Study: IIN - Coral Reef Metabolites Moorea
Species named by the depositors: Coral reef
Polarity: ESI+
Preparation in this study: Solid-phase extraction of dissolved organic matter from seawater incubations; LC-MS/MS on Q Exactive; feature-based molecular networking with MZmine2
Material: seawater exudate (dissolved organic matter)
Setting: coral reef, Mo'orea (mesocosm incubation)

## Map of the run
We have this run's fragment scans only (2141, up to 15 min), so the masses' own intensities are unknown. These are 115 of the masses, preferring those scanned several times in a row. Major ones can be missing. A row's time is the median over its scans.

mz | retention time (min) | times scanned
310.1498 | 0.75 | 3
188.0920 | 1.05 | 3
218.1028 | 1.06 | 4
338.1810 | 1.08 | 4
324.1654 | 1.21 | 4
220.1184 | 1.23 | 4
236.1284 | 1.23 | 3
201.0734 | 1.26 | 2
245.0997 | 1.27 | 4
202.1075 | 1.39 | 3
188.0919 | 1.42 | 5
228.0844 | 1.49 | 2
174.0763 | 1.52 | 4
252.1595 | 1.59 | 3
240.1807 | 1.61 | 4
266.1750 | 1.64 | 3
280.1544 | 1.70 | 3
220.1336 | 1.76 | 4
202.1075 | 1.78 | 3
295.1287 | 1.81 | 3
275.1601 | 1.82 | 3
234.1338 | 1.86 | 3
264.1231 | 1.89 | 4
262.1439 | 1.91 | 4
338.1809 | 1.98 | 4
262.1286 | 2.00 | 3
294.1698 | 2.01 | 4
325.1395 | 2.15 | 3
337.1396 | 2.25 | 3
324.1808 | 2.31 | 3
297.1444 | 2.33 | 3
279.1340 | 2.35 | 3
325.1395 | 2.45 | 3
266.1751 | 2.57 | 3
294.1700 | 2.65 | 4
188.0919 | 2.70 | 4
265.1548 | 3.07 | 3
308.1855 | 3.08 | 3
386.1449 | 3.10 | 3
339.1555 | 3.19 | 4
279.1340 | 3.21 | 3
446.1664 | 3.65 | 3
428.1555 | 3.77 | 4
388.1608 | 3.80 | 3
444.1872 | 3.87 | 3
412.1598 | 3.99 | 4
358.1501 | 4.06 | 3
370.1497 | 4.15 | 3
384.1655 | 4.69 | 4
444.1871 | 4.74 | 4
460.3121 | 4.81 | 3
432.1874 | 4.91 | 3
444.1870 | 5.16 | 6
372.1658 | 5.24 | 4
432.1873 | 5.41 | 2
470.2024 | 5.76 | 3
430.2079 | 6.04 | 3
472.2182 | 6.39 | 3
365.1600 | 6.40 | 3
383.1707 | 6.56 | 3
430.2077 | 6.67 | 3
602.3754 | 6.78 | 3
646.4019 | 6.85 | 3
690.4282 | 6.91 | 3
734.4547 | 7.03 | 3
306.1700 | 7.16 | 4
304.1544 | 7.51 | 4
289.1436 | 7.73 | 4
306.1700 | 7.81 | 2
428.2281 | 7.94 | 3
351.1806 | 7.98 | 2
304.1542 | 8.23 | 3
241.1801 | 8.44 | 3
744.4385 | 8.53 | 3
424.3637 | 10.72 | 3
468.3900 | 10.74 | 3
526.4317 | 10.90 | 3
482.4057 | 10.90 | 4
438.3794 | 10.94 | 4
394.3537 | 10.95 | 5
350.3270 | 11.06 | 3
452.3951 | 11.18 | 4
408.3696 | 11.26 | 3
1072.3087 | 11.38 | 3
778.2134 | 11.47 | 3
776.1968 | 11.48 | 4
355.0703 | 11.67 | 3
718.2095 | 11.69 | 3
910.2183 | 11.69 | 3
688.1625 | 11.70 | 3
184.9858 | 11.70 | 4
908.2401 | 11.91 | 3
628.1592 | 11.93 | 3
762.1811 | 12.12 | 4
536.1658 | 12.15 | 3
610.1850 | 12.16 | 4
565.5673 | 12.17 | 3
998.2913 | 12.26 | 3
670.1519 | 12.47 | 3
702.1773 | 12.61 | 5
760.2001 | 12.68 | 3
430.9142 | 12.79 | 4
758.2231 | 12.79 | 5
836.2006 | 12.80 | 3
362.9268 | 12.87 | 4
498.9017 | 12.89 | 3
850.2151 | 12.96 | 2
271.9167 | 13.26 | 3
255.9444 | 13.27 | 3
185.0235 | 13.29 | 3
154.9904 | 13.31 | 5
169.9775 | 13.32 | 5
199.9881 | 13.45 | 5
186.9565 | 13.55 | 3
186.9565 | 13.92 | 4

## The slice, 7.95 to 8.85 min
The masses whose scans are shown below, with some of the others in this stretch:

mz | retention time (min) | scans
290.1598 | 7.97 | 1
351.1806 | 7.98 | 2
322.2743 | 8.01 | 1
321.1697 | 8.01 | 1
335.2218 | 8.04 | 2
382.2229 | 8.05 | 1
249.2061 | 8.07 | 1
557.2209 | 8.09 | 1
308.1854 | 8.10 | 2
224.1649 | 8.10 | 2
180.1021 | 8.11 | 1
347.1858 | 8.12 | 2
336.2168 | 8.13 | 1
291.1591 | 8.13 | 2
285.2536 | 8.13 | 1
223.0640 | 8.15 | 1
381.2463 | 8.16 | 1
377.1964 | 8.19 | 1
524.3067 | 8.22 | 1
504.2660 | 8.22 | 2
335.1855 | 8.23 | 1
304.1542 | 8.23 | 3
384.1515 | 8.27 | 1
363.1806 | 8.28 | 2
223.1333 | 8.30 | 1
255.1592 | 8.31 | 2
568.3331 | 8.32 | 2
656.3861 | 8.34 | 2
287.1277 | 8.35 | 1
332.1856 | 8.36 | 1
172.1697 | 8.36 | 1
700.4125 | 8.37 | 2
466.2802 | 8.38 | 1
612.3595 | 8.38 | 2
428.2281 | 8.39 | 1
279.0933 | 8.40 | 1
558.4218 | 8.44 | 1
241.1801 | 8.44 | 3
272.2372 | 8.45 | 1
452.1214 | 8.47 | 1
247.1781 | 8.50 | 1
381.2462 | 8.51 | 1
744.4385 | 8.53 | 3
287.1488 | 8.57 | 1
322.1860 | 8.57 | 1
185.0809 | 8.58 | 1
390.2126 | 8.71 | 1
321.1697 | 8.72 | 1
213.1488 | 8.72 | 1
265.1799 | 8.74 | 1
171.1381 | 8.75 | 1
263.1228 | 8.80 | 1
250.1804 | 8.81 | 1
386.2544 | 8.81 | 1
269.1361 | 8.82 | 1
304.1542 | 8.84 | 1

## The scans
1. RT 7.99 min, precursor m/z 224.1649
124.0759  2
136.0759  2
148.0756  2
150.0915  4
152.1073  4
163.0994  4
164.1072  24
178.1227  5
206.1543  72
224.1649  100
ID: Ion formula C13H22NO2+; adduct and structure open. Confidence 1.00.
Annotated peaks: 150.0915 C9H12NO+ (loss of C4H10O); 152.1073 C9H14NO+ (loss of C4H8O); 164.1072 C10H14NO+ (loss of C3H8O); 178.1227 C11H16NO+ (loss of C2H6O); 206.1543 C13H20NO+ (loss of H2O); 224.1649 precursor

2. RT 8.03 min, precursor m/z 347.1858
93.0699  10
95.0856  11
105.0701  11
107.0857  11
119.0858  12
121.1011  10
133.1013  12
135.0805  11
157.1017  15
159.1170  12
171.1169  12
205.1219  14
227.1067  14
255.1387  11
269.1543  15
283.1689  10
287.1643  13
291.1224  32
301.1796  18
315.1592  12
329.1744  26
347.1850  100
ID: Ion formula C20H27O5+; adduct and structure open. Confidence 1.00.
Annotated peaks: 93.0699 C7H9+; 95.0856 C7H11+; 105.0701 C8H9+; 107.0857 C8H11+; 119.0858 C9H11+; 121.1011 C9H13+; 133.1013 C10H13+; 135.0805 C9H11O+; 157.1017 C12H13+; 159.1170 C12H15+; 171.1169 C13H15+; 205.1219 C13H17O2+; 227.1067 C15H15O2+; 255.1387 C17H19O2+ (loss of C3H8O3); 269.1543 C18H21O2+ (loss of C2H6O3); 283.1689 C19H23O2+ (loss of CH2O2 + H2O); 287.1643 C18H23O3+ (loss of C2H4O2); 291.1224 C16H19O5+ (loss of C4H8); 301.1796 C19H25O3+ (loss of CH2O2); 315.1592 C19H23O4+ (loss of CH4O); 329.1744 C20H25O4+ (loss of H2O); 347.1850 precursor

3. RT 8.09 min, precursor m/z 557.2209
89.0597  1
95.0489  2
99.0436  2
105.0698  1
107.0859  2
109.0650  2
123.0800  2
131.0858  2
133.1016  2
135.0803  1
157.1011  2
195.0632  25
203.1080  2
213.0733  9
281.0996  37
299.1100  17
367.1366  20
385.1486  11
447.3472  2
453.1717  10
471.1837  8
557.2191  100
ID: Tentatively CC(O)CC(=O)OC(C)CC(=O)OC(C)CC(=O)OC(C)CC(=O)OC(C)CC(=O)OC(C)CC(=O)O (C24H38O13, [M+Na]+). Confidence 0.52.
Annotated peaks: 95.0489 C6H7O+; 99.0436 C5H7O2+; 105.0698 C8H9+; 107.0859 C8H11+; 109.0650 C7H9O+; 123.0800 C8H11O+; 131.0858 C10H11+; 133.1016 C10H13+; 157.1011 C12H13+; 195.0632 C8H12NaO4+; 213.0733 C8H14NaO5+; 281.0996 C12H18NaO6+; 299.1100 C12H20NaO7+; 367.1366 C16H24NaO8+; 471.1837 C20H32NaO11+ (loss of C4H6O2); 557.2191 precursor
Possible structures for C24H38O13 [M+Na]+ (probability): CC(O)CC(=O)OC(C)CC(=O)OC(C)CC(=O)OC(C)CC(=O)OC(C)CC(=O)OC(C)CC(=O)O: 0.52; none of these: 0.48

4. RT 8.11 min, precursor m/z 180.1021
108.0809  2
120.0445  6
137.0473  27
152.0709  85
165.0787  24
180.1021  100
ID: Tentatively ethyl 4-(methylamino)benzoate, CCOC(=O)c1ccc(NC)cc1 (C10H13NO2, [M+H]+). Confidence 0.54.
Annotated peaks: 120.0445 C7H6NO+ (loss of C3H8O); 137.0473 C7H7NO2+•; 152.0709 C8H10NO2+ (loss of C2H4); 165.0787 C9H11NO2+•; 180.1021 precursor
Possible structures for C10H13NO2 [M+H]+ (probability): ethyl 4-(methylamino)benzoate, CCOC(=O)c1ccc(NC)cc1: 0.54; none of these: 0.46

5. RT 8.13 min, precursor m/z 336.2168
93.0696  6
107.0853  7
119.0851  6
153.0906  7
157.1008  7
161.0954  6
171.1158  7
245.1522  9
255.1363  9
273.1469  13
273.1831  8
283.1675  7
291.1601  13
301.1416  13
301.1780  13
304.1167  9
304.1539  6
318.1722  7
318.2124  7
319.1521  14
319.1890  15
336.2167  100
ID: Mass differences fit NH3 to 319.1890, C3H9NO2 to 245.1522. Low-mass fragments fit 157.1008 C12H13+, 119.0851 C9H11+, 107.0853 C8H11+, 93.0696 C7H9+.

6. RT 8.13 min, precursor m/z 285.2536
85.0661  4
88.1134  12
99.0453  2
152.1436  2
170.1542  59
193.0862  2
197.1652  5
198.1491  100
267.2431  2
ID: Tentatively N,N'-dipentylhexanediamide, CCCCCNC(=O)CCCCC(=O)NCCCCC (C16H32N2O2, [M+H]+). Confidence 0.59. Class: Fatty Acyls.
Annotated peaks: 170.1542 C10H20NO+; 197.1652 C11H21N2O+ (loss of C5H12O); 198.1491 C11H20NO2+ (loss of C5H13N)
Possible structures for C16H32N2O2 [M+H]+ (probability): N,N'-dipentylhexanediamide, CCCCCNC(=O)CCCCC(=O)NCCCCC: 0.59; N,N'-bis(3-methylbutyl)hexanediamide, CC(C)CCNC(=O)CCCCC(=O)NCCC(C)C: 0.06; none of these: 0.35

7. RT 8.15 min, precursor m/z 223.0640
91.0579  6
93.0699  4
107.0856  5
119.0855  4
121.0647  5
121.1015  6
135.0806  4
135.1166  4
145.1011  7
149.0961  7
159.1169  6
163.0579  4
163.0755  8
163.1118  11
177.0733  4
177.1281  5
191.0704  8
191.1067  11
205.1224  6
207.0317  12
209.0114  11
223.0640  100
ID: Low-mass fragments fit 135.0806 C9H11O+, 121.0647 C8H9O+, 119.0855 C9H11+, 107.0856 C8H11+, 93.0699 C7H9+.

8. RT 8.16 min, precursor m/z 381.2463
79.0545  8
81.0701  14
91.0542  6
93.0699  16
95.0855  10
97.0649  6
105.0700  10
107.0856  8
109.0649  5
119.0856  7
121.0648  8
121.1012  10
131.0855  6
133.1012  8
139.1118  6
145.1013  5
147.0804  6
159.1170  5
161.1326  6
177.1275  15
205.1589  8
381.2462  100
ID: Tentative formulas, best first: C22H37O3S+, score 0.56. Under C22H37O3S+: assigned product ions: 205.1589 C14H21O+, 177.1275 C12H17O+, 161.1326 C12H17+, 159.1170 C12H15+, 147.0804 C10H11O+, 145.1013 C11H13+, 139.1118 C9H15O+, 133.1012 C10H13+, 131.0855 C10H11+, 121.1012 C9H13+, 121.0648 C8H9O+, 119.0856 C9H11+, 109.0649 C7H9O+, 107.0856 C8H11+, 105.0700 C8H9+, 97.0649 C6H9O+, 95.0855 C7H11+, 93.0699 C7H9+, 91.0542 C7H7+, 81.0701 C6H9+, 79.0545 C6H7+.

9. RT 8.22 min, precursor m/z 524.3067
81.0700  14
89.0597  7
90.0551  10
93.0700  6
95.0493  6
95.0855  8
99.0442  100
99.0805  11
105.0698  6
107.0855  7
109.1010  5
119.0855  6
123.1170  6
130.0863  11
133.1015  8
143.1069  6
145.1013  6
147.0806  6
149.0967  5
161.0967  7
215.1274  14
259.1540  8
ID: Ion C24H46NO11+, likely [M+NH4]+ of C24H42O11; structure open. This scan alone may not settle the call. Confidence 0.86.
Annotated peaks: 81.0700 C6H9+; 89.0597 C4H9O2+; 93.0700 C7H9+; 95.0493 C6H7O+; 95.0855 C7H11+; 99.0442 C5H7O2+; 99.0805 C6H11O+; 105.0698 C8H9+; 107.0855 C8H11+; 109.1010 C8H13+; 119.0855 C9H11+; 123.1170 C9H15+; 133.1015 C10H13+; 143.1069 C8H15O2+; 145.1013 C11H13+; 147.0806 C10H11O+; 149.0967 C10H13O+; 161.0967 C11H13O+; 215.1274 C11H19O4+; 259.1540 C13H23O5+

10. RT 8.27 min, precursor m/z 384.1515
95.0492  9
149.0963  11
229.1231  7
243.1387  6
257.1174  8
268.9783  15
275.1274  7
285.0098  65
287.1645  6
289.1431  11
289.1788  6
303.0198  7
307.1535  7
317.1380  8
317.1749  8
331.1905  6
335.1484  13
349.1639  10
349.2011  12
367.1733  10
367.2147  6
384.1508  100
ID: Reads as siloxane background ion. This scan alone may not settle the call. Confidence 0.93.

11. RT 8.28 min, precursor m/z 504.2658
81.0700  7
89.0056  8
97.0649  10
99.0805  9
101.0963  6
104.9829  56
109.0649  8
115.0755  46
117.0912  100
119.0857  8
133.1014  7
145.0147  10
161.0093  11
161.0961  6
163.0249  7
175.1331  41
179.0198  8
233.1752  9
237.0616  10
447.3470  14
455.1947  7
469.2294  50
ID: Ion formula probably C21H46NO8S2+. Confidence 0.89.
Annotated peaks: 81.0700 C6H9+; 89.0056 C3H5OS+; 97.0649 C6H9O+; 99.0805 C6H11O+; 101.0963 C6H13O+; 109.0649 C7H9O+; 115.0755 C6H11O2+; 117.0912 C6H13O2+; 119.0857 C9H11+; 133.1014 C10H13+; 145.0147 C6H9S2+; 161.0093 C6H9OS2+; 161.0961 C11H13O+; 175.1331 C9H19O3+; 233.1752 C12H25O4+; 469.2294 C21H41O7S2+ (loss of H2O + NH3)

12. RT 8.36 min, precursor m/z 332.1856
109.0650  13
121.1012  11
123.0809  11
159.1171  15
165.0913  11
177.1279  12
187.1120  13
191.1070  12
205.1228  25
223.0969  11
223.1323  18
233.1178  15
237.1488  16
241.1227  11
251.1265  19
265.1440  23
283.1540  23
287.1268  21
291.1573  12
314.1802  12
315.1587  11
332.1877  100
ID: Ion formula probably C19H26NO4+. Confidence 0.81.
Annotated peaks: 109.0650 C7H9O+; 121.1012 C9H13+; 123.0809 C8H11O+; 159.1171 C12H15+; 165.0913 C10H13O2+; 177.1279 C12H17O+; 187.1120 C13H15O+; 191.1070 C12H15O2+; 205.1228 C13H17O2+; 223.0969 C12H15O4+; 223.1323 C13H19O3+; 233.1178 C14H17O3+ (loss of C5H9NO); 237.1488 C14H21O3+ (loss of C5H5NO); 241.1227 C16H17O2+ (loss of C3H9NO2); 265.1440 C15H21O4+ (loss of C4H5N); 315.1587 C19H23O4+ (loss of NH3); 332.1877 precursor

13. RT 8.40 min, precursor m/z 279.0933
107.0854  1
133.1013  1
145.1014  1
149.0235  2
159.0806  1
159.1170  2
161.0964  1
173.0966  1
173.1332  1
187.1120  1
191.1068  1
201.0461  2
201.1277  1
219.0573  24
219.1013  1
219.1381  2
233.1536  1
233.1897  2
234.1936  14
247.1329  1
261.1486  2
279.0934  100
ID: Ion formula C18H16OP+; adduct and structure open. This scan alone may not settle the call.

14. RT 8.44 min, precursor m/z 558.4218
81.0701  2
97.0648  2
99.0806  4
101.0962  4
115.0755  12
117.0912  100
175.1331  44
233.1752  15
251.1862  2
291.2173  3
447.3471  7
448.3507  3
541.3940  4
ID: Tentatively PPG (9), CC(O)COC(C)COC(C)COC(C)COC(C)COC(C)COC(C)COC(C)COC(C)CO (C27H56O10, [M+NH4]+). Confidence 0.67. Class: Organooxygen compounds.
Annotated peaks: 99.0806 C6H11O+; 115.0755 C6H11O2+; 117.0912 C6H13O2+; 175.1331 C9H19O3+; 233.1752 C12H25O4+
Possible structures for C27H56O10 [M+NH4]+ (probability): PPG (9), CC(O)COC(C)COC(C)COC(C)COC(C)COC(C)COC(C)COC(C)COC(C)CO: 0.67; none of these: 0.33

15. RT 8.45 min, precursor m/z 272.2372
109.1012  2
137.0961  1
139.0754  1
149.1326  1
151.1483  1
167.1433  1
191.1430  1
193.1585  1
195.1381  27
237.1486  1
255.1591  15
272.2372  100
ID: Low-mass fragments fit 151.1483 C11H19+, 149.1326 C11H17+, 109.1012 C8H13+.

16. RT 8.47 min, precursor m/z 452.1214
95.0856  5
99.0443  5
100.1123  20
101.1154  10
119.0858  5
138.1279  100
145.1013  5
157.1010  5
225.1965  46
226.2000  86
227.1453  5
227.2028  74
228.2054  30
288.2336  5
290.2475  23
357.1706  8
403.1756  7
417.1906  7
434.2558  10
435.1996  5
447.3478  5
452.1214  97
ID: Low-mass fragments fit 138.1279 C9H16N+, 119.0858 C9H11+, 100.1123 C6H14N+, 99.0443 C5H7O2+.

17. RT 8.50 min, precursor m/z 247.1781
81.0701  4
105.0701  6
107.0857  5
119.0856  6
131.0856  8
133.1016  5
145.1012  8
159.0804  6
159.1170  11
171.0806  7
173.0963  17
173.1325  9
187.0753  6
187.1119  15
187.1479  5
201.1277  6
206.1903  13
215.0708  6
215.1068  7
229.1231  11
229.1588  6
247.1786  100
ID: Ion formula C13H24N2NaO+; adduct and structure open. Another ion of the same compound would help confirm this.

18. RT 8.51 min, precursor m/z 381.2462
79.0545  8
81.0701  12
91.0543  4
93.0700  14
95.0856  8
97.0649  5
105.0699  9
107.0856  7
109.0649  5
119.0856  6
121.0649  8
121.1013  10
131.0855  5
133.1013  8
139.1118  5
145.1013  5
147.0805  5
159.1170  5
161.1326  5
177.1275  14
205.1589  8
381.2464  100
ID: Tentative formulas, best first: C22H37O3S+, score 0.54. Under C22H37O3S+: assigned ions: 205.1589 C14H21O+, 177.1275 C12H17O+, 161.1326 C12H17+, 159.1170 C12H15+, 147.0805 C10H11O+, 145.1013 C11H13+, 139.1118 C9H15O+, 133.1013 C10H13+, 131.0855 C10H11+, 121.1013 C9H13+, 121.0649 C8H9O+, 119.0856 C9H11+, 109.0649 C7H9O+, 107.0856 C8H11+, 105.0699 C8H9+, 97.0649 C6H9O+, 95.0856 C7H11+, 93.0700 C7H9+, 91.0543 C7H7+, 81.0701 C6H9+, 79.0545 C6H7+.

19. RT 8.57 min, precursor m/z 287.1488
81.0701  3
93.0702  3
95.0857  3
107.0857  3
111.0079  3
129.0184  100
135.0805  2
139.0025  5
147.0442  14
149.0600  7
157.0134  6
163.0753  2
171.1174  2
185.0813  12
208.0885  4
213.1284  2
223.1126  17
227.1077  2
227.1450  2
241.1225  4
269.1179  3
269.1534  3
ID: Ion formula probably C14H23O6+. Confidence 0.85.
Annotated peaks: 129.0184 C5H5O4+; 147.0442 C9H7O2+; 149.0600 C9H9O2+; 157.0134 C6H5O5+; 185.0813 C9H13O4+

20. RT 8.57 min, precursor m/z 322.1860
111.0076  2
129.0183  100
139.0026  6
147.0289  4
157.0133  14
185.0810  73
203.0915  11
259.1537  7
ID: Tentatively 1,3-Dibutyl citrate, CCCCOC(=O)CC(O)(CC(=O)OCCCC)C(=O)O or a related isomer (C14H24O7, [M+NH4]+). Confidence 0.51. Class: Carboxylic acids and derivatives.
Annotated peaks: 129.0183 C5H5O4+; 147.0289 C5H7O5+; 157.0133 C6H5O5+; 203.0915 C9H15O5+; 259.1537 C13H23O5+ (loss of CH5NO2)
Possible structures for C14H24O7 [M+NH4]+ (probability): 1,3-Dibutyl citrate, CCCCOC(=O)CC(O)(CC(=O)OCCCC)C(=O)O: 0.28; 5-butoxy-3-butoxycarbonyl-3-hydroxy-5-oxopentanoic acid, CCCCOC(=O)CC(O)(CC(=O)O)C(=O)OCCCC: 0.09; none of these: 0.63

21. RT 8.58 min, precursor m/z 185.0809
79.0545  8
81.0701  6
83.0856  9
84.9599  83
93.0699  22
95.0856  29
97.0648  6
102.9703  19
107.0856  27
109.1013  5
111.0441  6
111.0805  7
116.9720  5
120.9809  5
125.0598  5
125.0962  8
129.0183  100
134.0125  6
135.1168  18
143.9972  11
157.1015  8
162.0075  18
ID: Ion C9H13O4+, likely [M+H]+ of C9H12O4; structure open. Confidence 0.85.
Annotated peaks: 79.0545 C6H7+; 81.0701 C6H9+; 83.0856 C6H11+; 93.0699 C7H9+ (loss of C2H4O4); 95.0856 C7H11+ (loss of C2H2O4); 97.0648 C6H9O+ (loss of C3H4O3); 107.0856 C8H11+ (loss of CH2O4); 111.0441 C6H7O2+ (loss of C3H6O2); 111.0805 C7H11O+ (loss of C2H2O3); 125.0598 C7H9O2+ (loss of C2H4O2); 129.0183 C5H5O4+ (loss of C4H8)

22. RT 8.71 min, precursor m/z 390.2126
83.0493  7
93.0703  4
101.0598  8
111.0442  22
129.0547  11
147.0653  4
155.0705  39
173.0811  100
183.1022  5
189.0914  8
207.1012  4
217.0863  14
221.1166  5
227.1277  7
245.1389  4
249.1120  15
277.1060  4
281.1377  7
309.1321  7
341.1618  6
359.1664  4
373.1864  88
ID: Ion C18H32NO8+, likely [M+NH4]+ of C18H28O8; structure open. This scan alone may not settle the call. Confidence 0.89.
Annotated peaks: 83.0493 C5H7O+; 101.0598 C5H9O2+; 111.0442 C6H7O2+; 129.0547 C6H9O3+; 147.0653 C6H11O4+; 155.0705 C8H11O3+; 173.0811 C8H13O4+; 183.1022 C10H15O3+; 189.0914 C12H13O2+; 207.1012 C12H15O3+; 227.1277 C12H19O4+; 245.1389 C12H21O5+; 281.1377 C15H21O5+; 373.1864 C18H29O8+ (loss of NH3)

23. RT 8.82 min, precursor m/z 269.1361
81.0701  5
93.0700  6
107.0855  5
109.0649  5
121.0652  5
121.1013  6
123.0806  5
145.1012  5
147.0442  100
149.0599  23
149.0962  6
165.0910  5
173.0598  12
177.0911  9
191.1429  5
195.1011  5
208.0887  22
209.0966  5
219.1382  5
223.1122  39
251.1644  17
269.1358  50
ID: Low-mass fragments fit 145.1012 C11H13+, 107.0855 C8H11+, 93.0700 C7H9+.

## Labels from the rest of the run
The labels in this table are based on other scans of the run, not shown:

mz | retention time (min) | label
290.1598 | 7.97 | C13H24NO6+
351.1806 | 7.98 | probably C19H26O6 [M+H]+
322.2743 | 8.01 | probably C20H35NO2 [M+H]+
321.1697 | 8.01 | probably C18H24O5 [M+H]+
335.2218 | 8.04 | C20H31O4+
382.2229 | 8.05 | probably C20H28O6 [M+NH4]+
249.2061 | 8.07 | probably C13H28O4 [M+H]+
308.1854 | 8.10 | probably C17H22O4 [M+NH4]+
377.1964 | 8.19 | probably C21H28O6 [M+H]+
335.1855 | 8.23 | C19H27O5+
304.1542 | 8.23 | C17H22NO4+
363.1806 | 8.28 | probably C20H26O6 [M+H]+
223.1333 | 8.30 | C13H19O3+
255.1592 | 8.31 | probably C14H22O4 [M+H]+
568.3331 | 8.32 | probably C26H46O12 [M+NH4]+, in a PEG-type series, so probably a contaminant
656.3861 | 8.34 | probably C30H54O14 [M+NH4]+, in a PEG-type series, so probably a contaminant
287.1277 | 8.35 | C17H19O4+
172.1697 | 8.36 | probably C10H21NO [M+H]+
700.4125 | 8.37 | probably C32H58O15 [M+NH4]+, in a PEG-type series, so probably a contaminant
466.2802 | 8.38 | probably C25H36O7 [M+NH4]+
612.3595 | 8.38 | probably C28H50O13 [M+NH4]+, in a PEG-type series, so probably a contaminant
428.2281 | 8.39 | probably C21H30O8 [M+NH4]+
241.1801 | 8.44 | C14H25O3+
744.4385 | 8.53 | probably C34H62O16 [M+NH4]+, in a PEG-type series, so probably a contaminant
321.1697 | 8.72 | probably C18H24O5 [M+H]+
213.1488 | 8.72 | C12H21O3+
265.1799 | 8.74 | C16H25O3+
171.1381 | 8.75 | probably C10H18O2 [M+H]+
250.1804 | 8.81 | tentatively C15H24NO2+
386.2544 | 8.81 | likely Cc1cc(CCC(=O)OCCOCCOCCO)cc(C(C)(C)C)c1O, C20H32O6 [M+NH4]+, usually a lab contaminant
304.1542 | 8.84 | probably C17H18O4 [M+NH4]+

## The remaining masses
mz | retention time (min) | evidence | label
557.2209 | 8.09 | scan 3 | tentatively CC(O)CC(=O)OC(C)CC(=O)OC(C)CC(=O)OC(C)CC(=O)OC(C)CC(=O)OC(C)CC(=O)O, C24H38O13 [M+Na]+, usually a lab contaminant
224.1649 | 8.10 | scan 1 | C13H22NO2+
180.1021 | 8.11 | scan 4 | tentatively ethyl 4-(methylamino)benzoate, C10H13NO2 [M+H]+
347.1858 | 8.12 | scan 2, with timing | probably [M+H-H2O]+ of the molecule that gives 382.2229 (C20H28O6)
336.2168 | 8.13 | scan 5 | no label
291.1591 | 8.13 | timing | probably [M+H]+ of the molecule that gives 308.1854 (C17H22O4)
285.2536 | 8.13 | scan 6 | tentatively N,N'-dipentylhexanediamide, C16H32N2O2 [M+H]+, usually a lab contaminant
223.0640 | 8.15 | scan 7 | no label
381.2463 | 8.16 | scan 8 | no label
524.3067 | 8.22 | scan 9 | probably C24H42O11 [M+NH4]+, in a PEG-type series, so probably a contaminant
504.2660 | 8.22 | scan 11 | tentatively C21H46NO8S2+
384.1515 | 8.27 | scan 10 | probably a siloxane background ion
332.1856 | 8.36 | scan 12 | tentatively C19H26NO4+
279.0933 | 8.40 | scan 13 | probably C18H16OP+
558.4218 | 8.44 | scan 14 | tentatively PPG (9), C27H56O10 [M+NH4]+, usually a lab contaminant
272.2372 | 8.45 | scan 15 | no label
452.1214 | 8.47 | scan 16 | no label
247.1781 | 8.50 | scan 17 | probably C13H24N2NaO+
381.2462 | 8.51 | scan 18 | no label
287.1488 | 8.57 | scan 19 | tentatively C14H23O6+
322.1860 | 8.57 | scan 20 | tentatively 1,3-Dibutyl citrate or an isomer, C14H24O7 [M+NH4]+, usually a lab contaminant
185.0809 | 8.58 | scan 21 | probably C9H12O4 [M+H]+
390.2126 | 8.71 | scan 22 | probably C18H28O8 [M+NH4]+
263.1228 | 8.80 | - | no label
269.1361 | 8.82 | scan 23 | no label

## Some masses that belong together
- At 8.05 min, 2 masses probably come from one molecule, C20H28O6: 382.2229 [M+NH4]+ and 347.1858 [M+H-H2O]+.
- At 8.10 min, 2 masses probably come from one molecule, C17H22O4: 308.1854 [M+NH4]+ and 291.1591 [M+H]+.